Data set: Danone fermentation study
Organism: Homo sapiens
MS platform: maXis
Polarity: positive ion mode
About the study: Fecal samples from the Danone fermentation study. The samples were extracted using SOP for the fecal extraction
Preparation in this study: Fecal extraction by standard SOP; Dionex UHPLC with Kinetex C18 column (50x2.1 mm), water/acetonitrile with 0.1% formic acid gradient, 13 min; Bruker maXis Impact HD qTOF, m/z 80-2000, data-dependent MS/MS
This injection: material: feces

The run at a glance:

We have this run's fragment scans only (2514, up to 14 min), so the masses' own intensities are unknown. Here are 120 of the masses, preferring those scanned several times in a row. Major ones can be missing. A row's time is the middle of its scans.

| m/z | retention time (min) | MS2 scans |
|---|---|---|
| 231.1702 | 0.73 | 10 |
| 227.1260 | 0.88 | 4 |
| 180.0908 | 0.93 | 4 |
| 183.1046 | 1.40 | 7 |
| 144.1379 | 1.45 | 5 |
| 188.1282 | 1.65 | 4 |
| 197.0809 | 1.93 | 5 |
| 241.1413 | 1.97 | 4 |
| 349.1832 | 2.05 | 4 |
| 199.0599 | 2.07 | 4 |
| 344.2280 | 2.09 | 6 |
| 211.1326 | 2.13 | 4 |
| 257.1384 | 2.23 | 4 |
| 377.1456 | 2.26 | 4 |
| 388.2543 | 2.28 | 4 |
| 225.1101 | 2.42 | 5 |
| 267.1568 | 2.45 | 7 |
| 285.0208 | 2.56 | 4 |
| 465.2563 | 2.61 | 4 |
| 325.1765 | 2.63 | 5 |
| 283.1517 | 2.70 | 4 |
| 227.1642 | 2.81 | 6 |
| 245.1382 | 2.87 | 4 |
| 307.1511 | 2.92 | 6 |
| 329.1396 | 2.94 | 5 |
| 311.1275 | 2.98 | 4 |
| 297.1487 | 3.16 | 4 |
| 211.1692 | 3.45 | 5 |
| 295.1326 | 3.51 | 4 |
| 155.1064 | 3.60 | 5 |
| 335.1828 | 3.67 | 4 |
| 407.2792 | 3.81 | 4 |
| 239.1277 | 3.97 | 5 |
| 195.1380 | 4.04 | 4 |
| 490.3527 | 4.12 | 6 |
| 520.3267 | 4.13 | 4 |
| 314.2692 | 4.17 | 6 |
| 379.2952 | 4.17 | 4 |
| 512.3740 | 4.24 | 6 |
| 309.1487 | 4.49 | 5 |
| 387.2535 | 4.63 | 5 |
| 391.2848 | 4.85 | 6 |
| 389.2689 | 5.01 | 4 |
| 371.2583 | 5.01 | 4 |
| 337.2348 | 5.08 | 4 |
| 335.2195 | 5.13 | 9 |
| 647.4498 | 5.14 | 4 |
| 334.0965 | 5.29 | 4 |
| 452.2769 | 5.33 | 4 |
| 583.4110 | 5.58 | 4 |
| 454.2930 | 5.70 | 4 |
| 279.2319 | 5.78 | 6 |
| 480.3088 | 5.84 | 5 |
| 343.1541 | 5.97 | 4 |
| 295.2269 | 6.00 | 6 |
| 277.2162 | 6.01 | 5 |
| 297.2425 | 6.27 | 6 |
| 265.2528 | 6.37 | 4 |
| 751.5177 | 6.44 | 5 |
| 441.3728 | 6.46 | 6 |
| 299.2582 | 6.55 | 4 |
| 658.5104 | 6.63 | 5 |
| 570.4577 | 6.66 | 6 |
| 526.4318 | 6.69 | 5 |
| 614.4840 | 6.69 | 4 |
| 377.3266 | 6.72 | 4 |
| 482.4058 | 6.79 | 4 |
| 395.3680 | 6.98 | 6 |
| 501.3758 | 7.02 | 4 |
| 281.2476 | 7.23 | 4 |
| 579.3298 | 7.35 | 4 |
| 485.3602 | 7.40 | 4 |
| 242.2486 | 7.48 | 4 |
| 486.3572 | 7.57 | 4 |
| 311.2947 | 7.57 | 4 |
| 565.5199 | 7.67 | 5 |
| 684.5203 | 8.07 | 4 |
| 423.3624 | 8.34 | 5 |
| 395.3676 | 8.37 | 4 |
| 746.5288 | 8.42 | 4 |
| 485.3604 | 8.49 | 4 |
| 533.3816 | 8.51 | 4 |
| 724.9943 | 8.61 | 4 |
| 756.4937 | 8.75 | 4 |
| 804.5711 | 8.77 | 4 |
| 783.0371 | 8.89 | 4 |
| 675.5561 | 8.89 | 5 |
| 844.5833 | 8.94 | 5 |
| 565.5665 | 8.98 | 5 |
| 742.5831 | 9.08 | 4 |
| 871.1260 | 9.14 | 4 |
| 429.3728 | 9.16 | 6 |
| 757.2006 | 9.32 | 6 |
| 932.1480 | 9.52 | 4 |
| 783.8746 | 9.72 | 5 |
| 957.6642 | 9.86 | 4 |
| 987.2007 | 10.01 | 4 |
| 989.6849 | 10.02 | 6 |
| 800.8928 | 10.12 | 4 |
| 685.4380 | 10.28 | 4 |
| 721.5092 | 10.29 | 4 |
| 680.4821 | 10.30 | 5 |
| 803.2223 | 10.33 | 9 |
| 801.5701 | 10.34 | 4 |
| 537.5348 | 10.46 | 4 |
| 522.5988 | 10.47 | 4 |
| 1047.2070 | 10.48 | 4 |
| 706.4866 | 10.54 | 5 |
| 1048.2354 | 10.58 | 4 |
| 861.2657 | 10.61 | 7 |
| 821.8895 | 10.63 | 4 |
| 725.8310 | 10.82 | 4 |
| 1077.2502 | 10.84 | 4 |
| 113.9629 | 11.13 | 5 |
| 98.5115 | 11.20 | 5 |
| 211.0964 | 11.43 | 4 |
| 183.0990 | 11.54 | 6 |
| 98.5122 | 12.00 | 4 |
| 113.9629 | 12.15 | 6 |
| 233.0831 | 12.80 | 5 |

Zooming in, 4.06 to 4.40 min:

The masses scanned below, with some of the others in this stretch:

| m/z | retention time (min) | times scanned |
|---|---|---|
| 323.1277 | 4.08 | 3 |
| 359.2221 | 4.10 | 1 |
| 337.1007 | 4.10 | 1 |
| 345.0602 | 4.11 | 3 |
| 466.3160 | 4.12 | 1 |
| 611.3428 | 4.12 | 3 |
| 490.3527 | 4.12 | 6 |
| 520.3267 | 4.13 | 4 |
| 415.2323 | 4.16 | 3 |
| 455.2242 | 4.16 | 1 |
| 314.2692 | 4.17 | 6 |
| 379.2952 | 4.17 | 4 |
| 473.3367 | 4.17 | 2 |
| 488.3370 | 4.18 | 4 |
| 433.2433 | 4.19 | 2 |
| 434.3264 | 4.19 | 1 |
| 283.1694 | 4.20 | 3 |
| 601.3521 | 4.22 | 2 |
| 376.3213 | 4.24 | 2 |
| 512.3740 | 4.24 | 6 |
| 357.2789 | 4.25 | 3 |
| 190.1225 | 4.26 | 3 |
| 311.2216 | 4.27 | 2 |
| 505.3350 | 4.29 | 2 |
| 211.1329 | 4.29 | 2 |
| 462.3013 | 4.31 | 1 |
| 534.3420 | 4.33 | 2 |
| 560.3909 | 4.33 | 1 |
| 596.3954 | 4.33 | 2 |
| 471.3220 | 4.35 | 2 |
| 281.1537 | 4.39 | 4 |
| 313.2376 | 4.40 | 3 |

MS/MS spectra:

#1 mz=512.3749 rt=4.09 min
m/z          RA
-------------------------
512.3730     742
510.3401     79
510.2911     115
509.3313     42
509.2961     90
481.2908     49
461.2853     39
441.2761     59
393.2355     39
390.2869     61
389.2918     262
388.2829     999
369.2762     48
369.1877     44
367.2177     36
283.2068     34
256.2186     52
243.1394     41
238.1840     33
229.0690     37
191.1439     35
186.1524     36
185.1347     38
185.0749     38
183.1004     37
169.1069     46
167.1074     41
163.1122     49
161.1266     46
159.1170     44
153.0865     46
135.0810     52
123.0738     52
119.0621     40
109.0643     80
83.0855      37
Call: Small ions: 109.0643 C7H9O+. Ranked ion formulas (unconfirmed): C32H50NO4+, score 0.10. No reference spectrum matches.

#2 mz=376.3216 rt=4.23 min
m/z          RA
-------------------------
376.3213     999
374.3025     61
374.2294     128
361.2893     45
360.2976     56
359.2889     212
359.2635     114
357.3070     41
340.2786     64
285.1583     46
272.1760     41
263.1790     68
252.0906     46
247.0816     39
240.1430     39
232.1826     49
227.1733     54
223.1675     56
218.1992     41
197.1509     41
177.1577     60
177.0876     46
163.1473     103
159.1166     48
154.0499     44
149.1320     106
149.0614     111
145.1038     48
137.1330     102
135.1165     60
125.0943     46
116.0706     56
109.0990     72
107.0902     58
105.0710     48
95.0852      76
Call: Tentative composition C24H42NO2+.

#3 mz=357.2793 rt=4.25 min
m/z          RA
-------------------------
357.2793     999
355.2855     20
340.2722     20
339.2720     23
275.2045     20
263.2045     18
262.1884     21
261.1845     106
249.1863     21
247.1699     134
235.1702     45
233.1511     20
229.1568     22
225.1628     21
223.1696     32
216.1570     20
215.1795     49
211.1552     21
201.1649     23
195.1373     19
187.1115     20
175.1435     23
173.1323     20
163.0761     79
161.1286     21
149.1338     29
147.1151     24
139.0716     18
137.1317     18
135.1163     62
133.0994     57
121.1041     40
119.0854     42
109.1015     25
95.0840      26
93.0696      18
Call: The ion is C24H37O2+. Possibly formed in the source.

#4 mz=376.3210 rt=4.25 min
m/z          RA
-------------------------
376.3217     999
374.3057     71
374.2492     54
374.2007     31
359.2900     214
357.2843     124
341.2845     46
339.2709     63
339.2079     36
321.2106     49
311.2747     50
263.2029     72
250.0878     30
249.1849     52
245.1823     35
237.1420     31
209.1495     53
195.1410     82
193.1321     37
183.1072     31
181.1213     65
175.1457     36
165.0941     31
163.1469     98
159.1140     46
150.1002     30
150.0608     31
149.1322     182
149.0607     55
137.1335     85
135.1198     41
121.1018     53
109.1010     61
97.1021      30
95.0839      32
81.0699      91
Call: Tentative composition C24H42NO2+.

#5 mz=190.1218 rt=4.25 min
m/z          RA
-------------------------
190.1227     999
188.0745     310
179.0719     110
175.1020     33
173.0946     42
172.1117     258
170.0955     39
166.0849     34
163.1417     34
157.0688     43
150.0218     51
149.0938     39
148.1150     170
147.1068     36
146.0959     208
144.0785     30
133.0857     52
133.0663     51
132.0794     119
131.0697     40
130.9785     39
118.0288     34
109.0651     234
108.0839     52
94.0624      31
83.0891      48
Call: Tentative composition C12H16NO+. A better scan would help confirm this.

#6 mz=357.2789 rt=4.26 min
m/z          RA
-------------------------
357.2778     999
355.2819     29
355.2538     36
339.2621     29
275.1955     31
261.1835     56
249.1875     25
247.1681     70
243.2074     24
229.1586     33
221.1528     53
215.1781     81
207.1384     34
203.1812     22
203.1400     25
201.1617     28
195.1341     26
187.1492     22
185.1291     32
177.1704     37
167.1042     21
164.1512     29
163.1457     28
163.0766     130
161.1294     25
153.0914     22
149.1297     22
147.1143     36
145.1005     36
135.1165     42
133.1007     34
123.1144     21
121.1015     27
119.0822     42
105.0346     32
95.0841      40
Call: The ion is C24H37O2+. Possibly formed in the source.

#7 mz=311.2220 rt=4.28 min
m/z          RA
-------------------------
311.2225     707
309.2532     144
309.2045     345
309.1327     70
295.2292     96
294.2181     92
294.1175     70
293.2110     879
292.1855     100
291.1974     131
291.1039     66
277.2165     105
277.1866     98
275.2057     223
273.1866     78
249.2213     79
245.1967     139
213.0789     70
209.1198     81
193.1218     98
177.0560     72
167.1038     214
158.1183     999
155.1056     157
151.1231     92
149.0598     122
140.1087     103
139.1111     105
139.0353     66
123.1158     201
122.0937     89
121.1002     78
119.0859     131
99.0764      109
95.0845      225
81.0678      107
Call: Neutral losses: H2O to 293.2110. Small ions: 139.1111 C9H15O+, 123.1158 C9H15+, 121.1002 C9H13+. Formula: undetermined. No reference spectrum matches.

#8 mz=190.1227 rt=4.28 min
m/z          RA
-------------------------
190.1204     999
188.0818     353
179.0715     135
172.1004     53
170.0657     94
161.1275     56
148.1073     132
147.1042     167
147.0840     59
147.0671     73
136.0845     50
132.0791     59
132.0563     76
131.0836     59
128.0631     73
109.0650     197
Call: Formula: undetermined. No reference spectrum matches.

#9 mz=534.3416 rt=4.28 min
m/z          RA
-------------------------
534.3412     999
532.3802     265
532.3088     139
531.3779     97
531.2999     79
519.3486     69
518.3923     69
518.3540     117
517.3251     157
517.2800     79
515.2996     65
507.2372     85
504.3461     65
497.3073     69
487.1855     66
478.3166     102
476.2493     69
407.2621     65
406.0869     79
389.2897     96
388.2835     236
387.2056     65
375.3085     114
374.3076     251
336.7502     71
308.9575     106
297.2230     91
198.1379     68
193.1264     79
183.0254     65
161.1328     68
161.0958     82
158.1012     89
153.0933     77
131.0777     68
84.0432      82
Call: Tentative composition C30H48NO7+. A better scan would help confirm this.

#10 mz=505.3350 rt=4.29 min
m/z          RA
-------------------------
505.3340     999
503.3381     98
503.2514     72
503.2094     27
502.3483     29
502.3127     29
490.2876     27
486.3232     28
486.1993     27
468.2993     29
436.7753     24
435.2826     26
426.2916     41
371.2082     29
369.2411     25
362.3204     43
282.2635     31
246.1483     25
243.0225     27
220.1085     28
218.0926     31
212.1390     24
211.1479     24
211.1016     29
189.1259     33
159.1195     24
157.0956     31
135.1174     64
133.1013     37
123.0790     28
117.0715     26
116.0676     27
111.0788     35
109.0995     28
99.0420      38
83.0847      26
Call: Tentative composition C24H50NaO9+. This ion alone may not settle the call.

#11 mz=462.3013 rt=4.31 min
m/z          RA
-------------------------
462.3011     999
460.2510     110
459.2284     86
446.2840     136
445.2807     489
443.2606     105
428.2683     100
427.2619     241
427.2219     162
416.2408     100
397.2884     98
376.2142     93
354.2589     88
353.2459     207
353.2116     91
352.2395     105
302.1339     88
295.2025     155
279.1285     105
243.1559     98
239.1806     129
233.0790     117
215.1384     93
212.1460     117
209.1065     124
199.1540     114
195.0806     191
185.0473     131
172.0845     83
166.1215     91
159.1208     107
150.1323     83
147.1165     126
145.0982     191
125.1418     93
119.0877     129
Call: Neutral losses: H2O + NH3 to 427.2619. Small ions: 147.1165 C11H15+. Formula: undetermined. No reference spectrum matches.

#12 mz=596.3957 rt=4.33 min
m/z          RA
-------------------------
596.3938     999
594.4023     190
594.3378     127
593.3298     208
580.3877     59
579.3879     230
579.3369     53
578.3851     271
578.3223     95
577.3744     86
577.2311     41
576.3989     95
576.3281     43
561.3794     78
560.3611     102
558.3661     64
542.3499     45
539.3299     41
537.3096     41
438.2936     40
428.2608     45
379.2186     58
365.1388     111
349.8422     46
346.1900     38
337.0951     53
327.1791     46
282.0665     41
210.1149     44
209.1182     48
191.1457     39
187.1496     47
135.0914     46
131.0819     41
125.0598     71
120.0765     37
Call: Small ions: 135.0914 C8H11N2+, 125.0598 C7H9O2+. Formula: undetermined. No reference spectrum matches.

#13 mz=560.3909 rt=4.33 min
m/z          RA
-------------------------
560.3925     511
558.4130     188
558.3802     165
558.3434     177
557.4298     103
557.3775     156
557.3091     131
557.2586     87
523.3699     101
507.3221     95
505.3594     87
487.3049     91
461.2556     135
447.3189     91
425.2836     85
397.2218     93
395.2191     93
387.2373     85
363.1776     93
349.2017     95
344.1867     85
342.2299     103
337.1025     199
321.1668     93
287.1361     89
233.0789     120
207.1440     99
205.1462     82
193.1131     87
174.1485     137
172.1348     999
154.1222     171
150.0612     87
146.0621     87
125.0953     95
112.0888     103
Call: Small ions: 174.1485 C9H20NO2+, 154.1222 C9H16NO+, 125.0953 C8H13O+. Formula: undetermined. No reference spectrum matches.

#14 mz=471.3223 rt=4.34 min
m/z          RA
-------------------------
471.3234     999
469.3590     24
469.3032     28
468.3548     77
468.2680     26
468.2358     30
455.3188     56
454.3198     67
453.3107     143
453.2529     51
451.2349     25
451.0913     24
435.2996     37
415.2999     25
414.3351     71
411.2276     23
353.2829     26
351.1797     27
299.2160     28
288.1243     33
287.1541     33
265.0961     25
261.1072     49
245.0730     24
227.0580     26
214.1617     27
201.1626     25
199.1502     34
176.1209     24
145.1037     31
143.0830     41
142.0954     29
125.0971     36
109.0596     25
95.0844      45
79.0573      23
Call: Neutral losses: H2O to 453.3107, 2 H2O to 435.2996. Formula: undetermined. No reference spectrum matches.

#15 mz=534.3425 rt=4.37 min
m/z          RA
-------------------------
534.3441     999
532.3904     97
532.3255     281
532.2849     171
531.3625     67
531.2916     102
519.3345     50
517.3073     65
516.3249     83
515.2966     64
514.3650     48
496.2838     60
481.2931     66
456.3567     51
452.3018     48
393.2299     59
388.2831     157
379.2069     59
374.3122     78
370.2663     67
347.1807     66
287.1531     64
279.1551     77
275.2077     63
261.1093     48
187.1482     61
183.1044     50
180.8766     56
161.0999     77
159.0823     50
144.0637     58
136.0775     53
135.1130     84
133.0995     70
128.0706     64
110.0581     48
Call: Neutral losses: C6H10O4 to 388.2831. Small ions: 128.0706 C6H10NO2+. Formula: undetermined. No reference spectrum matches.

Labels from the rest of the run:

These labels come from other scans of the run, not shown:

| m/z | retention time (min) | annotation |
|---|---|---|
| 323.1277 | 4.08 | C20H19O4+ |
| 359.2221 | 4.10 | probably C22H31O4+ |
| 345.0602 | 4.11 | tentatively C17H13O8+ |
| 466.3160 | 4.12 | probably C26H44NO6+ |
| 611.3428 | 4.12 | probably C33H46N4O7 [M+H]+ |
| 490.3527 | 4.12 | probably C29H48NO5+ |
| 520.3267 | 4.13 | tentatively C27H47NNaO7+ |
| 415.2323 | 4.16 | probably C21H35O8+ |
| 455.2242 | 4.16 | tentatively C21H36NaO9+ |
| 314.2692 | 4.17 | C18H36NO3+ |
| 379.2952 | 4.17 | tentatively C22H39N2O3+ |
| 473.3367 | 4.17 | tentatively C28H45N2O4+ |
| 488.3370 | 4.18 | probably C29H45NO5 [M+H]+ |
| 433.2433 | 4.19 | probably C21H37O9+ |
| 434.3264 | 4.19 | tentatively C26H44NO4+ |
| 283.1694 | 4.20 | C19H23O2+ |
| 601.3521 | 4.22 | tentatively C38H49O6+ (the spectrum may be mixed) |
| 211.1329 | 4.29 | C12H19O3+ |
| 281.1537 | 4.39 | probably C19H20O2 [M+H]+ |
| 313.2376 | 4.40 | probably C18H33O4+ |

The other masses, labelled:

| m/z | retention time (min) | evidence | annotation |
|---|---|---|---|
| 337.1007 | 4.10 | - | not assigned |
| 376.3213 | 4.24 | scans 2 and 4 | tentatively C24H42NO2+ |
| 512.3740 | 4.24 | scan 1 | not assigned |
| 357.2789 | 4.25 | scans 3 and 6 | probably C24H37O2+ |
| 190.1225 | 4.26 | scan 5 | tentatively C12H16NO+ |
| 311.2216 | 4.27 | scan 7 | not assigned |
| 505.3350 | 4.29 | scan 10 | tentatively C24H50NaO9+ |
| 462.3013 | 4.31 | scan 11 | not assigned |
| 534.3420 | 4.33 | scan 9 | tentatively C30H48NO7+ |
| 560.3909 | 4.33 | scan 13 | not assigned |
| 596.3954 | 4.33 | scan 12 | not assigned |
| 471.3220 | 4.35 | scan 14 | not assigned |